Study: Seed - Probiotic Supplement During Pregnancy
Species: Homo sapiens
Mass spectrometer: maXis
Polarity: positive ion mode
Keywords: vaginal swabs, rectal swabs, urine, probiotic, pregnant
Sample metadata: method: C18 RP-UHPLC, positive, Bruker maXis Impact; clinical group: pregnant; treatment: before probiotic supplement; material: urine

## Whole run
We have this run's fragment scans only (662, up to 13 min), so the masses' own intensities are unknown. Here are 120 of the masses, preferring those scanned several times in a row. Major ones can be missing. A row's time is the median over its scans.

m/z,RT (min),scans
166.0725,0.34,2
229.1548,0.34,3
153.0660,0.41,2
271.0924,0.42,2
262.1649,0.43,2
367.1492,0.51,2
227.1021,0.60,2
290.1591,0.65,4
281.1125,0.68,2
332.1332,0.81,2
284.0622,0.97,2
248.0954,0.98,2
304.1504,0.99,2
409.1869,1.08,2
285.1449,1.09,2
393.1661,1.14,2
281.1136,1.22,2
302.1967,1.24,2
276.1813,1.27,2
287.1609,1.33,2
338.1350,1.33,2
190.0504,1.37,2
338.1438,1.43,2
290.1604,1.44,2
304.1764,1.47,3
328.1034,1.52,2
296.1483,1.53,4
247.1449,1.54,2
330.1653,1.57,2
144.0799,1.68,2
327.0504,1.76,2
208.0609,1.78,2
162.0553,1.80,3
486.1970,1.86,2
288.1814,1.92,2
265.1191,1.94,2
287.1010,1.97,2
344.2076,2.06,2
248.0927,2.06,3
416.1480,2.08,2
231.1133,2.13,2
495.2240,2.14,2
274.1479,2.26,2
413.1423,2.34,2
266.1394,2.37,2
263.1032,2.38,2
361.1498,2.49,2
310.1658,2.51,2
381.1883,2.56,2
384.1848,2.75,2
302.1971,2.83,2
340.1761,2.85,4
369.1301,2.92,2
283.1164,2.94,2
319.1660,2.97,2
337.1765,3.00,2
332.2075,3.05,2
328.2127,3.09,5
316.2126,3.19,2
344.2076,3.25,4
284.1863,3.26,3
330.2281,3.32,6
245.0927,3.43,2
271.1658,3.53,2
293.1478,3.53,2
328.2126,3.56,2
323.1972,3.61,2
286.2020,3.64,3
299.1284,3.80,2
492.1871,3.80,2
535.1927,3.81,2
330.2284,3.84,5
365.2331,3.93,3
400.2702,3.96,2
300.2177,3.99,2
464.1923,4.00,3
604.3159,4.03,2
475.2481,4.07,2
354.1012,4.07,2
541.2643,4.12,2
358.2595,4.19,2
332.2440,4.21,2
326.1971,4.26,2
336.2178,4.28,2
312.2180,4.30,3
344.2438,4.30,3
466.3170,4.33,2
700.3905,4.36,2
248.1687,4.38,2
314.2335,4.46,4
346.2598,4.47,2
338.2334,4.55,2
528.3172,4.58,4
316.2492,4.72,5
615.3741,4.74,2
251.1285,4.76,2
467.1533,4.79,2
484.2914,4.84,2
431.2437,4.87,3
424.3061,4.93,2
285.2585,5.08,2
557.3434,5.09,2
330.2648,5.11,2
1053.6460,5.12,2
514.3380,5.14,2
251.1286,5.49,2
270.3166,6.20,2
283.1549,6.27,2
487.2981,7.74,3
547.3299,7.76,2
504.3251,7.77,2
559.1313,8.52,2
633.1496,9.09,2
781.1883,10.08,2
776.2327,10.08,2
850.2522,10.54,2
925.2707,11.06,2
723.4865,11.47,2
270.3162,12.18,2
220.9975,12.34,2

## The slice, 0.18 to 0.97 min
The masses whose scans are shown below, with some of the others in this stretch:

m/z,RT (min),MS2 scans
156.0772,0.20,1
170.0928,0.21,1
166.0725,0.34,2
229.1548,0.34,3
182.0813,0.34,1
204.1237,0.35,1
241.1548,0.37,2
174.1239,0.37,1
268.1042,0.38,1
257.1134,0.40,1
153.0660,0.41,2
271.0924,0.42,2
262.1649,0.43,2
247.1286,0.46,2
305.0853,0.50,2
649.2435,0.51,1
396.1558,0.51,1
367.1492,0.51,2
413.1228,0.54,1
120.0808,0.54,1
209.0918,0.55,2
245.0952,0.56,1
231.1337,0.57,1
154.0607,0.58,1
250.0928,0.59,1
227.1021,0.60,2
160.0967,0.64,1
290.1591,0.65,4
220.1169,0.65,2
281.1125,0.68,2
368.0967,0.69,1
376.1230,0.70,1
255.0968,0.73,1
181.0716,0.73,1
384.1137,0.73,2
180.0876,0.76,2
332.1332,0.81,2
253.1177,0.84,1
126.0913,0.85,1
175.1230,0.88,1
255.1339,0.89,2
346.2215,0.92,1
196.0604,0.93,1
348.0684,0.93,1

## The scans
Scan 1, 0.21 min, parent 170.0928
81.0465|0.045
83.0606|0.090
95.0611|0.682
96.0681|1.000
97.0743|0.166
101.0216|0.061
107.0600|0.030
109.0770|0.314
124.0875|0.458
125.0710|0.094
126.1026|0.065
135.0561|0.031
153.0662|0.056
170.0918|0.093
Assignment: Likely 3-methylhistidine, Cn1cncc1CC(N)C(=O)O (C7H11N3O2, [M+H]+). Likely class: Carboxylic acids and derivatives.
Fragment ions: 83.0606 C4H7N2+ loss of C3H5NO2 | 95.0611 C5H7N2+ loss of C2H5NO2 | 109.0770 C6H9N2+ loss of CH3NO2 | 124.0875 C6H10N3+ loss of CH2O2 | 125.0710 C6H9N2O+ loss of CH3NO | 126.1026 C6H12N3+ loss of CO2 | 153.0662 C7H9N2O2+ loss of NH3 | 170.0918 C7H12N3O2+ precursor
Chance of each structure for C7H11N3O2 [M+H]+: 0.75 3-methylhistidine, Cn1cncc1CC(N)C(=O)O | 0.05 1-Methyl-L-histidine, Cn1cnc(CC(N)C(=O)O)c1 | 0.20 not listed

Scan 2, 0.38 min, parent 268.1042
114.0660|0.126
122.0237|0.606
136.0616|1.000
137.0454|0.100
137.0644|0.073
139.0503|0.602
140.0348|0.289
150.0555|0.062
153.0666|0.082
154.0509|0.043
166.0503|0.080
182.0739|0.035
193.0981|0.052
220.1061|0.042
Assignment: Tentatively Adenosine, Nc1ncnc2c1ncn2C1OC(CO)C(O)C1O or a related isomer (C10H13N5O4, [M+H]+).
Fragment ions: 114.0660 C4H8N3O+ | 122.0237 C6H4NO2+ | 136.0616 C5H6N5+ | 137.0454 C5H5N4O+ | 139.0503 C6H7N2O2+ | 140.0348 C6H6NO3+ | 150.0555 C8H8NO2+ | 153.0666 C7H9N2O2+ | 154.0509 C7H8NO3+ | 166.0503 C8H8NO3+
Chance of each structure for C10H13N5O4 [M+H]+: 0.23 Adenosine, Nc1ncnc2c1ncn2C1OC(CO)C(O)C1O | 0.77 not listed

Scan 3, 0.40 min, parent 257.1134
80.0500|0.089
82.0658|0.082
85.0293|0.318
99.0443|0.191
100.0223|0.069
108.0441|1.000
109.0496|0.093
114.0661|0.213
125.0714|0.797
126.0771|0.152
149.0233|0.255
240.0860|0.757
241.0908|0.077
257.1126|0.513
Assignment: Likely formula C11H16N2O5 ([M+H]+, ion C11H17N2O5+).
Fragment ions: 80.0500 C5H6N+ | 82.0658 C5H8N+ | 85.0293 C4H5O2+ | 99.0443 C5H7O2+ | 108.0441 C6H6NO+ | 125.0714 C6H9N2O+ | 149.0233 C8H5O3+ | 257.1126 C11H17N2O5+ precursor
Chance of each structure for C11H16N2O5 [M+H]+: 0.45 1-(beta-Ribofuranosyl)-1,4-dihydronicotinamide, NC(=O)C1=CN(C2OC(CO)C(O)C2O)C=CC1 | 0.55 not listed

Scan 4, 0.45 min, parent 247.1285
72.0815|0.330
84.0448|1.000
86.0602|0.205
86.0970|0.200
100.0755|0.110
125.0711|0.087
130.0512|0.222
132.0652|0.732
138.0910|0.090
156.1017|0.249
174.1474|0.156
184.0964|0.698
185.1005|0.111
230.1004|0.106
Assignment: Tentatively gamma-glutamylvaline, CC(C)C(NC(=O)CCC(N)C(=O)O)C(=O)O (C10H18N2O5, [M+H]+). Likely class: Carboxylic acids and derivatives.
Fragment ions: 72.0815 C4H10N+ | 84.0448 C4H6NO+ | 86.0602 C4H8NO+ | 86.0970 C5H12N+ | 100.0755 C5H10NO+ | 125.0711 C6H9N2O+ | 130.0512 C5H8NO3+ | 132.0652 C5H10NO3+ | 138.0910 C8H12NO+ | 156.1017 C8H14NO2+ loss of C2H5NO3 | 184.0964 C9H14NO3+ loss of CH5NO2
Chance of each structure for C10H18N2O5 [M+H]+: 0.51 gamma-glutamylvaline, CC(C)C(NC(=O)CCC(N)C(=O)O)C(=O)O | 0.04 2-amino-5-[[(1S)-1-carboxybutyl]amino]-5-oxopentanoic acid, CCCC(NC(=O)CCC(N)C(=O)O)C(=O)O | 0.03 H-glu-val-oh, CC(C)C(NC(=O)C(N)CCC(=O)O)C(=O)O | 0.42 not listed

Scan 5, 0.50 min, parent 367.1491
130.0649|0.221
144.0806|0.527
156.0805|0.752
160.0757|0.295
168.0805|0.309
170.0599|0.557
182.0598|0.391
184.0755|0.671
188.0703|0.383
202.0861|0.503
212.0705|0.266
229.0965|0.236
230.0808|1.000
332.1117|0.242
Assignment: Possibly a dimer of the ion at 184.0755. Mass differences fit H2O + NH3 to 332.1117. Small ions: 144.0806 C10H10N+, 130.0649 C9H8N+.

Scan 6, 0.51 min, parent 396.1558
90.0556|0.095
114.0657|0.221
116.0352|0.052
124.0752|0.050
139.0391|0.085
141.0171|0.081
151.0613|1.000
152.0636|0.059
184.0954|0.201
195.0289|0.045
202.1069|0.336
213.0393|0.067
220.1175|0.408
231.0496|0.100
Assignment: Small ions: 139.0391 C7H7O3+, 116.0352 C4H6NO3+, 90.0556 C3H8NO2+.

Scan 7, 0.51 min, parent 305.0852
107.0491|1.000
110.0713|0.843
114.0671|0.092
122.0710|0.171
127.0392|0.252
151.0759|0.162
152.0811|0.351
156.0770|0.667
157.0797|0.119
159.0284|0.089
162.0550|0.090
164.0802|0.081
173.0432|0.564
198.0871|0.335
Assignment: Mass differences fit C5H8O4 to 173.0432. Small ions: 156.0770 C6H10N3O2+, 127.0392 C6H7O3+, 122.0710 C6H8N3+, 110.0713 C5H8N3+.

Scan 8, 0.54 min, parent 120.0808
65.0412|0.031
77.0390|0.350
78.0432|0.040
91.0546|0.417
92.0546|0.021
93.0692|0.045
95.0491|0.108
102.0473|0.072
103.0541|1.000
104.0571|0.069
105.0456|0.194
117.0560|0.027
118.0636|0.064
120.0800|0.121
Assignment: Ion formula C8H10N+; adduct and structure open.
Fragment ions: 77.0390 C6H5+ loss of C2H5N | 91.0546 C7H7+ loss of CH3N | 93.0692 C7H9+ loss of HCN | 103.0541 C8H7+ loss of NH3 | 120.0800 C8H10N+ precursor

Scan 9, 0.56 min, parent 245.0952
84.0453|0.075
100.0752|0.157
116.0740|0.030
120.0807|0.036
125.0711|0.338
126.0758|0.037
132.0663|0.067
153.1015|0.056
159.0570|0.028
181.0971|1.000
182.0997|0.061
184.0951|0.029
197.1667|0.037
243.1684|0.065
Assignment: Tentatively Cyclo(L-Pro-OMet), C[S+]([O-])CCC1NC(=O)C2CCCN2C1=O or a related isomer (C10H16N2O3S, [M+H]+). Likely class: Carboxylic acids and derivatives.
Fragment ions: 84.0453 C4H6NO+ | 100.0752 C5H10NO+ | 125.0711 C6H9N2O+ | 132.0663 C5H10NO3+ | 181.0971 C9H13N2O2+ loss of CH4OS

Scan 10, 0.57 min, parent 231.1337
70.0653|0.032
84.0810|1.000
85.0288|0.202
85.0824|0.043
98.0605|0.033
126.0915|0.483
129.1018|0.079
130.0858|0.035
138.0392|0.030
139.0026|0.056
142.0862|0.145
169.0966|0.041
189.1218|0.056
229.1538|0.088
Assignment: Likely N,N'-Diacetyl-lysine, CC(=O)NCCCCC(NC(C)=O)C(=O)O (C10H18N2O4, [M+H]+). Likely class: Carboxylic acids and derivatives.
Fragment ions: 84.0810 C5H10N+ | 85.0288 C4H5O2+ | 126.0915 C7H12NO+ | 129.1018 C6H13N2O+ | 142.0862 C7H12NO2+ loss of C3H7NO2
Chance of each structure for C10H18N2O4 [M+H]+: 0.73 N,N'-Diacetyl-lysine, CC(=O)NCCCCC(NC(C)=O)C(=O)O | 0.27 not listed

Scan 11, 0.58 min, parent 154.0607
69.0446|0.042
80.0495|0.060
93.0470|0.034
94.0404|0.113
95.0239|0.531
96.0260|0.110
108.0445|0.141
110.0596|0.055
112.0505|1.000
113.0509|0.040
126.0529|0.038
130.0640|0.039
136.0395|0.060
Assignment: Likely formula C6H7N3O2 ([M+H]+, ion C6H8N3O2+).
Fragment ions: 69.0446 C3H5N2+ loss of C3H3NO2 | 80.0495 C5H6N+ loss of CH2N2O2 | 94.0404 C4H4N3+ loss of C2H4O2 | 95.0239 C4H3N2O+ loss of C2H5NO | 112.0505 C4H6N3O+ loss of C2H2O
Chance of each structure for C6H7N3O2 [M+H]+: 0.49 N-(2-oxo-1H-pyrimidin-6-yl)acetamide, CC(=O)Nc1ccnc(=O)[nH]1 | 0.03 1-acetyl-4-aminopyrimidin-2-one, CC(=O)n1ccc(N)nc1=O | 0.48 not listed

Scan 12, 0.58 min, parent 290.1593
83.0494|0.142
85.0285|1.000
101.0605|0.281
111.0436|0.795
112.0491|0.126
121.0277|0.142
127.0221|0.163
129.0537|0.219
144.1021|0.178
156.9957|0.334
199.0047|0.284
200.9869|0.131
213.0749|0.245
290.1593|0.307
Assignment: [M+H]+ of CAR 6:1;O2, C13H23NO6 (rule-based lipid annotation).
Fragment ions: 83.0494 C5H7O+ | 85.0285 C4H5O2+ | 101.0605 C5H9O2+ | 111.0436 C6H7O2+ | 144.1021 C7H14NO2+ | 290.1593 C13H24NO6+ precursor

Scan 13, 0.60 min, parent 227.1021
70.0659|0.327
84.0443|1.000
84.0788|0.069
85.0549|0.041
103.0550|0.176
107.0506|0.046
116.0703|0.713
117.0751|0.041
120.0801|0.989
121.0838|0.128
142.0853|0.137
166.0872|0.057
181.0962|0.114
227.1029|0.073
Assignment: Best ion formula, uncertain: C10H15N2O4+. This scan alone may not settle the call.
Fragment ions: 70.0659 C4H8N+ | 84.0443 C4H6NO+ | 103.0550 C8H7+ | 116.0703 C5H10NO2+ | 166.0872 C9H12NO2+ loss of CH3NO2 | 227.1029 C10H15N2O4+ precursor

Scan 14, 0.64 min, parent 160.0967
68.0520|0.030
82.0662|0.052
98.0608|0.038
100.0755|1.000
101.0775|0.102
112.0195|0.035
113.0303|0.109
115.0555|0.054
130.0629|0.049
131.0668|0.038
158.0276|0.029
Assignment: Likely formula C7H13NO3 ([M+H]+, ion C7H14NO3+).
Fragment ions: 82.0662 C5H8N+ loss of C2H6O3 | 100.0755 C5H10NO+ loss of C2H4O2
Chance of each structure for C7H13NO3 [M+H]+: 0.37 C2:0 N-Acyl 5-aminovaleric acid, CC(=O)NCCCCC(=O)O | 0.04 3-morpholin-4-ylpropanoic acid, O=C(O)CCN1CCOCC1 | 0.59 not listed

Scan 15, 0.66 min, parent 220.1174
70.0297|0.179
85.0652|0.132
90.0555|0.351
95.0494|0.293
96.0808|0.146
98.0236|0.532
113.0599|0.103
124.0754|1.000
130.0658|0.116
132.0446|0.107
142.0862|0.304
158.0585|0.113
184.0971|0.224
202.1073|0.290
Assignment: C9H17NO5, [M+H]+: pantothenic acid or an isomer (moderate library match). CC(C)(CO)C(O)C(=O)NCCC(=O)O. Belongs to Organic oxygen compounds > Organooxygen compounds.
Fragment ions: 70.0297 C3H4NO+ | 85.0652 C5H9O+ | 90.0555 C3H8NO2+ | 95.0494 C6H7O+ | 96.0808 C6H10N+ | 98.0236 C4H4NO2+ | 113.0599 C6H9O2+ | 124.0754 C7H10NO+ | 142.0862 C7H12NO2+ loss of C2H6O3 | 184.0971 C9H14NO3+ loss of 2 H2O | 202.1073 C9H16NO4+ loss of H2O

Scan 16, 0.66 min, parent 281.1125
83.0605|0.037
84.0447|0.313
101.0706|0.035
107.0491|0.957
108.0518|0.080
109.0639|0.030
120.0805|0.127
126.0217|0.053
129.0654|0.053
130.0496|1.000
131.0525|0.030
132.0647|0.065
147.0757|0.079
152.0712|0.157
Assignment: Level 3: related to the [M+H]+ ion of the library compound, NC(=O)CCC(NC(=O)CCc1ccccc1)C(=O)O, with +O -CH2 (+1.9793 Da). So [M+H]+ of C13H16N2O5. The scaffold is a hypothesis.
Fragment ions: 83.0605 C4H7N2+ | 84.0447 C4H6NO+ | 101.0706 C4H9N2O+ | 107.0491 C7H7O+ | 129.0654 C5H9N2O2+ | 130.0496 C5H8NO3+ | 152.0712 C8H10NO2+

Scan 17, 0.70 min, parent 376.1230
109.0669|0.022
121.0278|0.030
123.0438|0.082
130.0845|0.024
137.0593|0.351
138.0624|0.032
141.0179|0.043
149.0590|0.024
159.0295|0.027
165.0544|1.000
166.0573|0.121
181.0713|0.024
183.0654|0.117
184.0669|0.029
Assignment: Best ion formula, uncertain: C15H22NO10+. This scan alone may not settle the call.
Fragment ions: 123.0438 C7H7O2+ | 137.0593 C8H9O2+ | 141.0179 C6H5O4+ | 165.0544 C9H9O3+ | 183.0654 C9H11O4+

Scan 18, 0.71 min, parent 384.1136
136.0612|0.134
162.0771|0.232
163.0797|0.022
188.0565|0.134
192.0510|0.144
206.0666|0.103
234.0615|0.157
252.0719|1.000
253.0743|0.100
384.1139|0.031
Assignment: S-N6-succinyladenosine, O=C(O)CC(Nc1ncnc2c1ncn2C1OC(CO)C(O)C1O)C(=O)O; C14H17N5O8, [M+H]+. No standard was run. Likely class: Purine nucleosides.
Fragment ions: 192.0510 C6H10NO6+ | 206.0666 C7H12NO6+ | 234.0615 C8H12NO7+ | 252.0719 C8H14NO8+ | 384.1139 C14H18N5O8+ precursor
Chance of each structure for C14H17N5O8 [M+H]+: 0.96 S-N6-succinyladenosine, O=C(O)CC(Nc1ncnc2c1ncn2C1OC(CO)C(O)C1O)C(=O)O | 0.04 not listed

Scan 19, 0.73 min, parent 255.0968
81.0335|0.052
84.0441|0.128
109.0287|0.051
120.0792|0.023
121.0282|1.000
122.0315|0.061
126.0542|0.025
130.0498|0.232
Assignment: Small ions: 130.0498 C5H8NO3+, 109.0287 C6H5O2+, 84.0441 C4H6NO+, 81.0335 C5H5O+. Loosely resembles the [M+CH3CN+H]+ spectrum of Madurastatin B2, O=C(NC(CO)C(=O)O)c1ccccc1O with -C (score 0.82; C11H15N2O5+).

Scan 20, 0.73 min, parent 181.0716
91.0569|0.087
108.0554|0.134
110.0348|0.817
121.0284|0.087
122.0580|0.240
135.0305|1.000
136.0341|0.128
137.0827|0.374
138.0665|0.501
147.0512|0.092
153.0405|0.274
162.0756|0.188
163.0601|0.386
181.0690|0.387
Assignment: Likely Theobromine, Cn1cnc2c1c(=O)[nH]c(=O)n2C (C7H8N4O2, [M+H]+). Likely class: Imidazopyrimidines.
Fragment ions: 108.0554 C5H6N3+ loss of C2H3NO2 | 110.0348 C4H4N3O+ loss of C3H5NO | 135.0305 C5H3N4O+ loss of C2H6O | 137.0827 C6H9N4+ loss of CO2 | 138.0665 C6H8N3O+ loss of HNCO | 153.0405 C5H5N4O2+ loss of C2H4
Chance of each structure for C7H8N4O2 [M+H]+: 0.80 Theobromine, Cn1cnc2c1c(=O)[nH]c(=O)n2C | 0.20 not listed

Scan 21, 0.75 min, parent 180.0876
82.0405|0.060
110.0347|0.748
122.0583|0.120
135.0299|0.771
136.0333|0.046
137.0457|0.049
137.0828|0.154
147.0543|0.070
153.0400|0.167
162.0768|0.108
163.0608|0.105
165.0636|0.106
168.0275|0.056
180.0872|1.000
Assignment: Likely formula C7H9N5O ([M+H]+, ion C7H10N5O+). Likely class: Imidazopyrimidines.
Fragment ions: 82.0405 C3H4N3+ loss of C4H6N2O | 110.0347 C4H4N3O+ loss of C3H6N2 | 122.0583 C5H6N4+• | 135.0299 C5H3N4O+ loss of C2H7N | 137.0457 C5H5N4O+ loss of C2H5N | 137.0828 C6H9N4+ loss of HNCO | 180.0872 C7H10N5O+ precursor
Chance of each structure for C7H9N5O [M+H]+: 0.32 CN(C)c1nc2nc[nH]c2c(=O)[nH]1 | 0.68 not listed

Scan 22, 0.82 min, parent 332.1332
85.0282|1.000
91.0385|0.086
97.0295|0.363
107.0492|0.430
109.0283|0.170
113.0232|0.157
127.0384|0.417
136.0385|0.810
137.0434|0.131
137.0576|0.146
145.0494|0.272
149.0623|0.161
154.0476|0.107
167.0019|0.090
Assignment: Likely formula C14H18O8 ([M+NH4]+, ion C14H22NO8+). Likely class: Organooxygen compounds. This scan alone may not settle the call.
Fragment ions: 85.0282 C4H5O2+ | 91.0385 C3H7O3+ | 97.0295 C5H5O2+ | 107.0492 C7H7O+ | 109.0283 C6H5O2+ | 113.0232 C5H5O3+ | 127.0384 C6H7O3+ | 145.0494 C6H9O4+
Chance of each structure for C14H18O8 [M+NH4]+: 0.13 O=C(O)Cc1ccc(OC2OC(CO)C(O)C(O)C2O)cc1 | 0.03 2-Hydroxyphenylacetic acid O-b-glucoside, O=C(O)Cc1ccccc1OC1OC(CO)C(O)C(O)C1O | 0.84 not listed

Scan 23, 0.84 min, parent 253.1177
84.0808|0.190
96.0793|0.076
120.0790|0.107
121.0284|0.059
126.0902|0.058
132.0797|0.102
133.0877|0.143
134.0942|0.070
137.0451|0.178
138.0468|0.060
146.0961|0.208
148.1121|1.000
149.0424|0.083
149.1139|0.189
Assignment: Best ion formula, uncertain: C12H17N2O4+. This scan alone may not settle the call.
Fragment ions: 84.0808 C5H10N+ | 121.0284 C7H5O2+ | 146.0961 C10H12N+ | 148.1121 C10H14N+

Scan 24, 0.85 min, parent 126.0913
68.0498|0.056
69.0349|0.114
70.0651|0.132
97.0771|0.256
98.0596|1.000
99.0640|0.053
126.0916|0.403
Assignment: Ion formula C7H12NO+; adduct and structure open.
Fragment ions: 68.0498 C4H6N+ loss of C3H6O | 70.0651 C4H8N+ loss of C3H4O | 98.0596 C5H8NO+ loss of C2H4 | 126.0916 C7H12NO+ precursor
Chance of each structure: 0.34 1-(3-hydroxypropyl)pyrrolidin-2-one, O=C1CCCN1CCCO as [M+H-H2O]+ | 0.03 1-prop-2-enylpyrrolidin-2-one, C=CCN1CCCC1=O as [M+H]+ | 0.63 not listed

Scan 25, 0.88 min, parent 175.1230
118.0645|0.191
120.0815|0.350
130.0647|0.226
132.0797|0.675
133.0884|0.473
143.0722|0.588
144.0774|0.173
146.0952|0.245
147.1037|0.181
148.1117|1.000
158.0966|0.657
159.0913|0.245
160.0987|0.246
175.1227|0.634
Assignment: Ion formula C11H15N2+; adduct and structure open. This scan alone may not settle the call.
Fragment ions: 120.0815 C8H10N+ loss of C3H5N | 130.0647 C9H8N+ loss of C2H7N | 147.1037 C10H13N+• | 148.1117 C10H14N+ loss of HCN | 158.0966 C11H12N+ loss of NH3 | 159.0913 C10H11N2+ loss of CH4 | 175.1227 C11H15N2+ precursor

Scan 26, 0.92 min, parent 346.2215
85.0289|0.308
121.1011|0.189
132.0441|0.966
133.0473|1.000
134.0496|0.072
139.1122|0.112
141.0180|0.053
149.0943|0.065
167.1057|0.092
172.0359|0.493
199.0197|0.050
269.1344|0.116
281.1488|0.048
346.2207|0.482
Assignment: Small ions: 139.1122 C9H15O+, 121.1011 C9H13+, 85.0289 C4H5O2+.

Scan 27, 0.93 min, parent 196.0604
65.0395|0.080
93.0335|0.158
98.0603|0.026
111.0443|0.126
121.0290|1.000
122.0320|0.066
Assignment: Ion formula C9H10NO4+; adduct and structure open.
Fragment ions: 65.0395 C5H5+ | 93.0335 C6H5O+ | 111.0443 C6H7O2+ loss of C3H3NO2 | 121.0290 C7H5O2+ loss of C2H5NO2

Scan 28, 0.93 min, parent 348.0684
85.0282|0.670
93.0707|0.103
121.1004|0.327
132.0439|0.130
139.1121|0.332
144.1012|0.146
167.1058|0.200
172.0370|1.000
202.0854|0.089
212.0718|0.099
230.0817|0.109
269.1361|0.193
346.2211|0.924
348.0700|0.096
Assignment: Best ion formula, uncertain: C14H15NNaO8+. This scan alone may not settle the call.

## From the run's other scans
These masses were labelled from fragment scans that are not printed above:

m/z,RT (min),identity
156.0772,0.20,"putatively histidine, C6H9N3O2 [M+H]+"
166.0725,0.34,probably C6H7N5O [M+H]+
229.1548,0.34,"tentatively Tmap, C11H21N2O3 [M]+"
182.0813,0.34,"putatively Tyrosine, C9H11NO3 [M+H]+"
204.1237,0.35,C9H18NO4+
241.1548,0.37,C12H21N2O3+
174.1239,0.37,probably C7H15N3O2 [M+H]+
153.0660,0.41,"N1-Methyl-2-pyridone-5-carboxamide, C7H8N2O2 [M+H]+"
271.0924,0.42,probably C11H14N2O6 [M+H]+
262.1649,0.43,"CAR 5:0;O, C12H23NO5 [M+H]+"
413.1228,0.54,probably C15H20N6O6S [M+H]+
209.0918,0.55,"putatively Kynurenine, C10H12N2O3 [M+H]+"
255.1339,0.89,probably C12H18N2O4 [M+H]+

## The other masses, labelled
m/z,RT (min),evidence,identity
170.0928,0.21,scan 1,"likely 3-methylhistidine, C7H11N3O2 [M+H]+"
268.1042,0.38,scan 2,"tentatively Adenosine or an isomer, C10H13N5O4 [M+H]+"
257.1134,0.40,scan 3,probably C11H16N2O5 [M+H]+
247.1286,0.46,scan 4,"tentatively gamma-glutamylvaline, C10H18N2O5 [M+H]+"
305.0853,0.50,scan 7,not assigned
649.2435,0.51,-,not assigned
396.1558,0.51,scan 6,not assigned
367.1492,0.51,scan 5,not assigned
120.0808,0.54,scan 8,C8H10N+
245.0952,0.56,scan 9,"tentatively Cyclo(L-Pro-OMet) or an isomer, C10H16N2O3S [M+H]+"
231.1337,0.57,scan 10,"likely N,N'-Diacetyl-lysine, C10H18N2O4 [M+H]+"
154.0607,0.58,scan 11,probably C6H7N3O2 [M+H]+
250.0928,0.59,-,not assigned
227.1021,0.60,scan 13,tentatively C10H15N2O4+
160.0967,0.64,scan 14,probably C7H13NO3 [M+H]+
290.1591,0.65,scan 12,"CAR 6:1;O2, C13H23NO6 [M+H]+"
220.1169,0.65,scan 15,"tentatively pantothenic acid or an isomer, C9H17NO5 [M+H]+"
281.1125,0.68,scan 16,probably C13H16N2O5 [M+H]+
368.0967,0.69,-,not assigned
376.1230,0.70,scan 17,tentatively C15H22NO10+
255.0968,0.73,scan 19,not assigned
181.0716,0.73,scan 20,"likely Theobromine, C7H8N4O2 [M+H]+"
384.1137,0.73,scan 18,"S-N6-succinyladenosine, C14H17N5O8 [M+H]+"
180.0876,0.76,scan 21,probably C7H9N5O [M+H]+
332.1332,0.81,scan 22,probably C14H18O8 [M+NH4]+
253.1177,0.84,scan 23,tentatively C12H17N2O4+
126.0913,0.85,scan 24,C7H12NO+
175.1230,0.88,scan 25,probably C11H15N2+
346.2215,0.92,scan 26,not assigned
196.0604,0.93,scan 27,C9H10NO4+
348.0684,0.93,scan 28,tentatively C14H15NNaO8+